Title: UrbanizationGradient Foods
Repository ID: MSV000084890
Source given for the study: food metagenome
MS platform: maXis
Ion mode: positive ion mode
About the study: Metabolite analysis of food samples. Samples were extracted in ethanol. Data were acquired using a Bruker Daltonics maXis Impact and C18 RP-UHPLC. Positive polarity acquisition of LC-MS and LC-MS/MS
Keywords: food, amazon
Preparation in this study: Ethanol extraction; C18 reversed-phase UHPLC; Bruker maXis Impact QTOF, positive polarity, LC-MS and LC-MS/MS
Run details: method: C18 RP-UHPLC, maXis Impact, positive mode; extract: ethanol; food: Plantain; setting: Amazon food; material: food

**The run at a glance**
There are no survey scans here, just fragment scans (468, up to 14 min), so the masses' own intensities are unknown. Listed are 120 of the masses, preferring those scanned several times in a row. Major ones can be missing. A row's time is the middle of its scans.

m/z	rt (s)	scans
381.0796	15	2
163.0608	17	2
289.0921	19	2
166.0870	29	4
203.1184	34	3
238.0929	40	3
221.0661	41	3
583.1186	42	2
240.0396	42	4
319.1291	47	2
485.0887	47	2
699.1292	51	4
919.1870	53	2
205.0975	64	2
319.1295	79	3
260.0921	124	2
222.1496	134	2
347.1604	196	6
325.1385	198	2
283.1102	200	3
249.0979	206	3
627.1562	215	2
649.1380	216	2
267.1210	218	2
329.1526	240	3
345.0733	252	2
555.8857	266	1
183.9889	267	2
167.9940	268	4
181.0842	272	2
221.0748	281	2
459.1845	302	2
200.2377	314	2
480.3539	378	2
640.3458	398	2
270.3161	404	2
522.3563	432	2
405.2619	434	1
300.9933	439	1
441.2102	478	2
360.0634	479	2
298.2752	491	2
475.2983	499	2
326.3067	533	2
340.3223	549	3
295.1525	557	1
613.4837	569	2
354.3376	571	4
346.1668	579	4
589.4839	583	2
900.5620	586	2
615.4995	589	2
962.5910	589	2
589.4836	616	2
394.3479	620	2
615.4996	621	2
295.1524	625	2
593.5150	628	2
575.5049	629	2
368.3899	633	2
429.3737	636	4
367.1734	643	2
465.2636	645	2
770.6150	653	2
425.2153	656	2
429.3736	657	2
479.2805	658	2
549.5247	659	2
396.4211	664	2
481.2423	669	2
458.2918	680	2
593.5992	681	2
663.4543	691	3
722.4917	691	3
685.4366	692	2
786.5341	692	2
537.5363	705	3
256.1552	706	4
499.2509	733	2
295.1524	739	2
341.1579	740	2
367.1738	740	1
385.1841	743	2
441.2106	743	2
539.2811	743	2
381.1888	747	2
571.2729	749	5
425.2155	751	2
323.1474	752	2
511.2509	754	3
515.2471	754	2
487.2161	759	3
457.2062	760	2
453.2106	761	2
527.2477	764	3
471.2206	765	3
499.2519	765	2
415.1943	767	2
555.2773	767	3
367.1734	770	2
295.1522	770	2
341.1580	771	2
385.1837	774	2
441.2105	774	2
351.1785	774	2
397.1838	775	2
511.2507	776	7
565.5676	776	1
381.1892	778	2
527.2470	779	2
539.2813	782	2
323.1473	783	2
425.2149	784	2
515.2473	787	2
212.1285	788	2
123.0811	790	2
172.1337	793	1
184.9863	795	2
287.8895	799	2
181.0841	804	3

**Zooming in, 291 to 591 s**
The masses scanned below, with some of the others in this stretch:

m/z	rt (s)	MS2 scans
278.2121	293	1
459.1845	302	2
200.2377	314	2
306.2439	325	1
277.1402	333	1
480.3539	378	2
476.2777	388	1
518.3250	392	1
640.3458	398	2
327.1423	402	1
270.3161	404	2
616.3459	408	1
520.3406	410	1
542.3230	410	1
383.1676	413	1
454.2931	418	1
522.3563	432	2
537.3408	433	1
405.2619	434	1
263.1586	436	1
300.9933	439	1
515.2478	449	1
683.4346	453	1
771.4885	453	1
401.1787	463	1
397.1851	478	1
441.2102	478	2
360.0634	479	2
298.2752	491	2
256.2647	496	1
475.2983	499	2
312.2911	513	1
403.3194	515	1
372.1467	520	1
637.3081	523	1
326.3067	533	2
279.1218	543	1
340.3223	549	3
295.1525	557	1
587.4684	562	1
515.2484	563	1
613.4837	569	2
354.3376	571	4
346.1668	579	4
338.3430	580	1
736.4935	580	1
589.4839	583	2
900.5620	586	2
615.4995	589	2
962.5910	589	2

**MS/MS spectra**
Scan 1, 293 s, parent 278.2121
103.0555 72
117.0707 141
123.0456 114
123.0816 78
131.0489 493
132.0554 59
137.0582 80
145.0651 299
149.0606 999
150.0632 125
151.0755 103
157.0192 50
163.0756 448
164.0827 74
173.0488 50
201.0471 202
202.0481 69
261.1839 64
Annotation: Ion formula C17H28NO2+; adduct and structure open. Estimated probability 0.99.
Peak assignments:
- 103.0555 C8H7+
- 117.0707 C9H9+
- 123.0816 C8H11O+
- 131.0489 C9H7O+
- 145.0651 C10H9O+
- 149.0606 C9H9O2+
- 151.0755 C9H11O2+
- 163.0756 C10H11O2+

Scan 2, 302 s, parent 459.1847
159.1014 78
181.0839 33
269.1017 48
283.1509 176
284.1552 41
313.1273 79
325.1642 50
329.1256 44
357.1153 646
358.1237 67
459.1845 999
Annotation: C19H32NaO11+; most likely C19H32O11 as [M+Na]+. No structure assigned.

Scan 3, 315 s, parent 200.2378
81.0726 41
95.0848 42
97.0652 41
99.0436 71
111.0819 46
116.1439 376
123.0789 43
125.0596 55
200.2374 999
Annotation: Ion formula C13H30N+; adduct and structure open. Estimated probability 0.91. Class: Organonitrogen compounds.
Peak assignments:
- 116.1439 C7H18N+ (C6H12 lost)
- 200.2374 precursor

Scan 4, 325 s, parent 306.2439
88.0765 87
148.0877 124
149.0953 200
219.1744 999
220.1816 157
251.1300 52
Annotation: Formula candidates: C19H32NO2+, score 0.62. If right, neutral C19H31NO2, [M+H]+. If C19H32NO2+: peaks explained: 219.1744 C15H23O+, 88.0765 C4H10NO+.

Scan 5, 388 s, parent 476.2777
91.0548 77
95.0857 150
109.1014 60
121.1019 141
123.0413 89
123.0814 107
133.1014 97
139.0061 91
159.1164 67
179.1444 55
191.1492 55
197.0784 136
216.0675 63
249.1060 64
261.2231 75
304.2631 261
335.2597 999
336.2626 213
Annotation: Lipid: LPE 18:3 (C23H42NO7P, [M+H]+). The chain is known only by its carbons and double bonds.
Peak assignments:
- 91.0548 C7H7+
- 95.0857 C7H11+
- 109.1014 C8H13+
- 121.1019 C9H13+
- 123.0814 C8H11O+
- 133.1014 C10H13+
- 179.1444 C12H19O+
- 261.2231 C18H29O+
- 335.2597 C21H35O3+

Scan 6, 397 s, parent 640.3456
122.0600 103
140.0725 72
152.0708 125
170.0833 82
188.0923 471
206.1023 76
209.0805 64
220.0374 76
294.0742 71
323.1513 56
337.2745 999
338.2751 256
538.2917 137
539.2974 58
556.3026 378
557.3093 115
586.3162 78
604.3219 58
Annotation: C29H55NO12P+; most likely C29H54NO12P as [M+H]+. No structure assigned. Estimated probability 0.95. Class: Glycerophospholipids.
Peak assignments:
- 122.0600 C7H8NO+
- 152.0708 C8H10NO2+
- 188.0923 C8H14NO4+
- 206.1023 C8H16NO5+
- 220.0374 C7H11NO5P+
- 294.0742 C10H17NO7P+
- 323.1513 C17H23O6+
- 337.2745 C21H37O3+
- 557.3093 C25H50O11P+ (C4H5NO lost)
- 586.3162 C29H49NO9P+ (3 H2O lost)
Structure candidates for C29H54NO12P [M+H]+, most likely first:
- 0.44 CCCCCC=CCC=CCCCCCCCC(=O)OCC(O)COP(=O)(O)OCCNCC1(O)OCC(O)C(O)C1O
- 0.27 CCCCCC=CCC=CCCCCCCCC(=O)OC(CO)COP(=O)(O)OCCNCC1(O)OCC(O)C(O)C1O
- 0.06 Hexosyl LPE 18:2, CCCCCC=CCC=CCCCCCCCC(=O)OC(CO)COP(=O)(O)OCCNC1OC(CO)C(O)C(O)C1O
- 0.23 not listed

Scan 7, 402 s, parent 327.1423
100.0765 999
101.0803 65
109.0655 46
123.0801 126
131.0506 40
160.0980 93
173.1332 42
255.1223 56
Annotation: Fragments with one fitting formula: 160.0980 C7H14NO3+, 100.0765 C5H10NO+.

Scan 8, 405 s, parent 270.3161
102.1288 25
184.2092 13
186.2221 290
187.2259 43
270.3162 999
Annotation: Ion formula C18H40N+; adduct and structure open. Estimated probability 0.96. Class: Organonitrogen compounds. A better scan would help confirm this.
Peak assignments:
- 102.1288 C6H16N+
- 186.2221 C12H28N+ (C6H12 lost)
- 270.3162 precursor

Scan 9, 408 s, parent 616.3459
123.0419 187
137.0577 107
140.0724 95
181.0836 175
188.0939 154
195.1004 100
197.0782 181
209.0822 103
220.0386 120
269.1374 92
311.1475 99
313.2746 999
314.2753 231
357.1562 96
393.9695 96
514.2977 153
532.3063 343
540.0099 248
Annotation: C27H55NO12P+; most likely C27H54NO12P as [M+H]+. No structure assigned. Estimated probability 0.85. Class: Glycerophospholipids. A better scan would help confirm this.
Peak assignments:
- 220.0386 C7H11NO5P+
- 313.2746 C19H37O3+
- 532.3063 C26H47NO8P+
Structure candidates for C27H54NO12P [M+H]+, most likely first:
- 0.37 CCCCCCCCCCCCCCCC(=O)OCC(O)COP(=O)(O)OCCNCC1(O)OCC(O)C(O)C1O
- 0.12 CCCCCCCCCCCCCCCC(=O)OC(CO)COP(=O)(O)OCCNCC1(O)OCC(O)C(O)C1O
- 0.51 not listed

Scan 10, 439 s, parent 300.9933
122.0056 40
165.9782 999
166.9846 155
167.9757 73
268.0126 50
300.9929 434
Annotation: C14H9N2S3+; most likely C14H8N2S3 as [M+H]+. No structure assigned. Estimated probability 0.95.
Peak assignments:
- 122.0056 C6H4NS+
- 165.9782 C7H4NS2+
- 300.9929 precursor
Structure candidates for C14H8N2S3 [M+H]+, most likely first:
- 0.35 2-(1,3-benzothiazol-2-ylsulfanyl)-1,3-benzothiazole, c1ccc2sc(Sc3nc4ccccc4s3)nc2c1
- 0.06 1-isothiocyanato-4-(4-isothiocyanatophenyl)sulfanylbenzene, S=C=Nc1ccc(Sc2ccc(N=C=S)cc2)cc1
- 0.59 not listed

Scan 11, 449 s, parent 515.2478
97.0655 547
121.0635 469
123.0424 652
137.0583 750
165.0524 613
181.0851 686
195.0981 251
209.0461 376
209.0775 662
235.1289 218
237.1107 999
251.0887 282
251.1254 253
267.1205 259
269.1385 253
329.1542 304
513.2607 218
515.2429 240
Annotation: Best ion formula, uncertain: C21H35N6O9+. This spectrum alone may not be enough to confirm it. Estimated probability 0.77.
Peak assignments:
- 97.0655 C6H9O+
- 121.0635 C6H7N3+•
- 181.0851 C8H11N3O2+•
- 195.0981 C6H15N2O5+
- 235.1289 C9H19N2O5+
- 237.1107 C9H13N6O2+
- 269.1385 C14H21O5+
- 515.2429 precursor

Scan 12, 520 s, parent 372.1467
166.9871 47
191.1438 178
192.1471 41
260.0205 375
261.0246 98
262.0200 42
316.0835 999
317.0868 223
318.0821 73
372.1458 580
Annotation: C21H26NOS2+; most likely C21H25NOS2 as [M+H]+. No structure assigned. Estimated probability 0.91.
Peak assignments:
- 191.1438 C13H19O+
- 260.0205 C13H10NOS2+
- 316.0835 C17H18NOS2+ (C4H8 lost)
- 372.1458 precursor
Structure candidates for C21H25NOS2 [M+H]+, most likely first:
- 0.19 CC(C)(C)c1cc(Sc2nc3ccccc3s2)cc(C(C)(C)C)c1O (in silico)
- 0.04 CC(C)(C)c1cc(Sc2nc3ccccc3s2)c(O)c(C(C)(C)C)c1 (in silico)
- 0.77 not listed

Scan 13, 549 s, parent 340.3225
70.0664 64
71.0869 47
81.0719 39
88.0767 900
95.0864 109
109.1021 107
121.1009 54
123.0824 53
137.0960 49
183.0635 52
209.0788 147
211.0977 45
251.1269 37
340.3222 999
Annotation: Best ion formula, uncertain: C21H42NO2+. A better scan would help confirm this. Estimated probability 0.80.
Peak assignments:
- 70.0664 C4H8N+
- 88.0767 C4H10NO+
- 95.0864 C7H11+
- 109.1021 C8H13+
- 121.1009 C9H13+
- 137.0960 C9H13O+
- 340.3222 precursor

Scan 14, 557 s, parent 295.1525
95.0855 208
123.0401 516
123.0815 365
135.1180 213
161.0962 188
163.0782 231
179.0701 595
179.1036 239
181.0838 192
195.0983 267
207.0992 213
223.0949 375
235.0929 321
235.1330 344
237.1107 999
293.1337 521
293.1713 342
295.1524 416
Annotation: Precursor loses C2H4O2 to 235.1330. Fragments with one fitting formula: 135.1180 C10H15+, 123.0815 C8H11O+, 95.0855 C7H11+.

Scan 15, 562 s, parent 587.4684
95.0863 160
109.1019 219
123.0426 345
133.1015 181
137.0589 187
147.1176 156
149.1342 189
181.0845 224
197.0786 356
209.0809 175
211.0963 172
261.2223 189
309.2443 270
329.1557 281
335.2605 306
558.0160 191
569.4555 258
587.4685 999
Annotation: Fragments with one fitting formula: 147.1176 C11H15+, 133.1015 C10H13+, 109.1019 C8H13+, 95.0863 C7H11+.

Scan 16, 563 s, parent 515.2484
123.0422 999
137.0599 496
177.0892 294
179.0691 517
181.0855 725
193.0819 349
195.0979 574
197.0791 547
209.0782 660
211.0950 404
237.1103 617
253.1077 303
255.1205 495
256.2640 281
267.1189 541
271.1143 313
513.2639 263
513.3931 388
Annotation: Best ion formula, uncertain: C23H40NaO11+. A better scan would help confirm this. Estimated probability 0.73.
Peak assignments:
- 177.0892 C9H14NaO2+
- 179.0691 C8H12NaO3+
- 197.0791 C8H14NaO4+
- 211.0950 C9H16NaO4+
- 237.1103 C11H18NaO4+
- 253.1077 C13H17O5+
- 255.1205 C11H20NaO5+
- 267.1189 C21H15+

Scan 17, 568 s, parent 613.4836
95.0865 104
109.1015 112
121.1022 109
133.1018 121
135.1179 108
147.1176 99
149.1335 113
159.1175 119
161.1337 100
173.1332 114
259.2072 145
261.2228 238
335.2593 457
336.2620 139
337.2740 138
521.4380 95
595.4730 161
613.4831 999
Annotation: Ion formula C39H65O5+; adduct and structure open. Estimated probability 1.00. Class: Glycerolipids.
Peak assignments:
- 95.0865 C7H11+
- 109.1015 C8H13+
- 121.1022 C9H13+
- 133.1018 C10H13+
- 135.1179 C10H15+
- 147.1176 C11H15+
- 149.1335 C11H17+
- 159.1175 C12H15+
- 161.1337 C12H17+
- 173.1332 C13H17+
- 259.2072 C18H27O+
- 261.2228 C18H29O+
- 335.2593 C21H35O3+
- 337.2740 C21H37O3+
- 521.4380 C36H57O2+ (C3H8O3 lost)
- 595.4730 C39H63O4+ (H2O lost)
- 613.4831 precursor

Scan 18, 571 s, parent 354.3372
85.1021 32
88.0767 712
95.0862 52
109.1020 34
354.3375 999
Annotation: C22H44NO2+; most likely C22H43NO2 as [M+H]+. No structure assigned. Estimated probability 0.90.
Peak assignments:
- 85.1021 C6H13+
- 88.0767 C4H10NO+
- 95.0862 C7H11+
- 109.1020 C8H13+
- 354.3375 precursor
Structure candidates for C22H43NO2 [M+H]+, most likely first:
- 0.27 1-morpholin-4-yloctadecan-1-one, CCCCCCCCCCCCCCCCCC(=O)N1CCOCC1
- 0.73 not listed

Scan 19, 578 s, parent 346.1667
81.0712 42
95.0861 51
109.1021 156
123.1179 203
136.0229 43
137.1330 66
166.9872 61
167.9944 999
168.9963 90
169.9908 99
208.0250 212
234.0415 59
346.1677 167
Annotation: Best ion formula, uncertain: C19H24NO5+. This spectrum alone may not be enough to confirm it. Estimated probability 0.62.
Peak assignments:
- 81.0712 C6H9+
- 95.0861 C7H11+
- 109.1021 C8H13+
- 123.1179 C9H15+
- 137.1330 C10H17+
- 208.0250 C9H6NO5+
- 234.0415 C11H8NO5+
- 346.1677 precursor

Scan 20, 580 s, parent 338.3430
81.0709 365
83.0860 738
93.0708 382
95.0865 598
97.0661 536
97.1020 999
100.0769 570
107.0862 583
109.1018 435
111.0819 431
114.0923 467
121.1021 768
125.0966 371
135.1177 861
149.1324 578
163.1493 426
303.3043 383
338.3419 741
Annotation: C22H44NO+; most likely C22H43NO as [M+H]+. No structure assigned. Estimated probability 0.97.
Peak assignments:
- 81.0709 C6H9+
- 83.0860 C6H11+
- 93.0708 C7H9+
- 95.0865 C7H11+
- 97.0661 C6H9O+
- 97.1020 C7H13+
- 100.0769 C5H10NO+
- 107.0862 C8H11+
- 109.1018 C8H13+
- 114.0923 C6H12NO+
- 121.1021 C9H13+
- 125.0966 C8H13O+
- 135.1177 C10H15+
- 149.1324 C11H17+
- 163.1493 C12H19+
- 338.3419 precursor

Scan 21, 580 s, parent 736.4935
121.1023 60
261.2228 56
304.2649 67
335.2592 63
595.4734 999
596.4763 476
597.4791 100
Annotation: [M+H]+ of PE 36:6, C41H70NO8P (rule-based lipid annotation). Sum composition; the individual chains are not resolved.
Peak assignments:
- 121.1023 C9H13+
- 261.2228 C18H29O+
- 304.2649 C20H34NO+
- 335.2592 C21H35O3+
- 595.4734 C39H63O4+

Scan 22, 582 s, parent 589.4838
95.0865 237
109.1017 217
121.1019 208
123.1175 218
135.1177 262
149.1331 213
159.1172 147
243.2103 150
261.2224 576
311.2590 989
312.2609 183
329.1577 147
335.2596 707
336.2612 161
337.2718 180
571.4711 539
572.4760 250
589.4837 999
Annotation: C37H65O5+; most likely C37H64O5 as [M+H]+. No structure assigned. Estimated probability 0.97.
Peak assignments:
- 95.0865 C7H11+
- 109.1017 C8H13+
- 121.1019 C9H13+
- 123.1175 C9H15+
- 135.1177 C10H15+
- 149.1331 C11H17+
- 159.1172 C12H15+
- 261.2224 C18H29O+
- 311.2590 C19H35O3+
- 335.2596 C21H35O3+
- 589.4837 precursor

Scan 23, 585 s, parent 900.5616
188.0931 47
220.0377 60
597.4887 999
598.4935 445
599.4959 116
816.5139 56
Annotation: Ion formula C47H83NO13P+; adduct and structure open. Estimated probability 0.98. Class: Glycerophospholipids.
Peak assignments:
- 188.0931 C8H14NO4+
- 220.0377 C7H11NO5P+

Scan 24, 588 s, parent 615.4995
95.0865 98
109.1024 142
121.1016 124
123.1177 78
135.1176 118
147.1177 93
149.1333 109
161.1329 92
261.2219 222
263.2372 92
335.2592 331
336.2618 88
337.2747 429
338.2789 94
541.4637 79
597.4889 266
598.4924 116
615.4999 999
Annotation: Ion formula C39H67O5+; adduct and structure open. Estimated probability 1.00. Class: Glycerolipids.
Peak assignments:
- 95.0865 C7H11+
- 109.1024 C8H13+
- 121.1016 C9H13+
- 123.1177 C9H15+
- 135.1176 C10H15+
- 147.1177 C11H15+
- 149.1333 C11H17+
- 161.1329 C12H17+
- 261.2219 C18H29O+
- 263.2372 C18H31O+
- 335.2592 C21H35O3+
- 337.2747 C21H37O3+
- 541.4637 C36H61O3+ (C3H6O2 lost)
- 597.4889 C39H65O4+ (H2O lost)
- 615.4999 precursor

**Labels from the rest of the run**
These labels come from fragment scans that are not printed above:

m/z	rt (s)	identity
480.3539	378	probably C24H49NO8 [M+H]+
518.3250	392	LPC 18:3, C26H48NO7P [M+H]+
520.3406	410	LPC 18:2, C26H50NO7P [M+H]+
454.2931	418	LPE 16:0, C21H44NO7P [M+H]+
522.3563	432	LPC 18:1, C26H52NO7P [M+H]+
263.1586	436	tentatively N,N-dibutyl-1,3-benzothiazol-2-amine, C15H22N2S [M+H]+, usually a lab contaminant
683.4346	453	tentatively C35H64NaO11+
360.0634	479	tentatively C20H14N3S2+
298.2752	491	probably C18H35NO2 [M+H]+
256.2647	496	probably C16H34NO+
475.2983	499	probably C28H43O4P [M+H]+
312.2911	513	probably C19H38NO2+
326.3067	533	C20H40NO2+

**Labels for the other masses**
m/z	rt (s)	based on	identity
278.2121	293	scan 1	C17H28NO2+
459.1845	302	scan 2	probably C19H32O11 [M+Na]+
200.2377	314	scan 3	C13H30N+
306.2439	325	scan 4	unknown
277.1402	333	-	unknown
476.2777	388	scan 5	LPE 18:3, C23H42NO7P [M+H]+
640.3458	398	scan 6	probably C29H54NO12P [M+H]+
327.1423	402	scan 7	unknown
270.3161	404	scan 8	probably C18H40N+
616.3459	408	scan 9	probably C27H54NO12P [M+H]+
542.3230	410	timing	probably [M+Na]+ of the molecule that gives 520.3406 (LPC 18:2)
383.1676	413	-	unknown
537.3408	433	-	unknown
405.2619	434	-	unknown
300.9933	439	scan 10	probably C14H8N2S3 [M+H]+
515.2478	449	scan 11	tentatively C21H35N6O9+
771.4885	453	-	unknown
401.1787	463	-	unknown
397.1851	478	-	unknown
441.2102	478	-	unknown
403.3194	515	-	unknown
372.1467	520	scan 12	probably C21H25NOS2 [M+H]+
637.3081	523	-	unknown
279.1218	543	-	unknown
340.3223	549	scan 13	tentatively C21H42NO2+
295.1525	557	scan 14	unknown
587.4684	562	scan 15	unknown
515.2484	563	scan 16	tentatively C23H40NaO11+
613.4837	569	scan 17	C39H65O5+
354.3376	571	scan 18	probably C22H43NO2 [M+H]+
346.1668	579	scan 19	tentatively C19H24NO5+
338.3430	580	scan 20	probably C22H43NO [M+H]+
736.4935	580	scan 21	PE 36:6, C41H70NO8P [M+H]+
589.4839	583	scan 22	probably C37H64O5 [M+H]+
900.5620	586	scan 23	C47H83NO13P+
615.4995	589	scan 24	C39H67O5+
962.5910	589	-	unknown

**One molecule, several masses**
- At 410 s, 2 masses probably come from one molecule, LPC 18:2 (C26H50NO7P): 520.3406 [M+H]+ and 542.3230 [M+Na]+.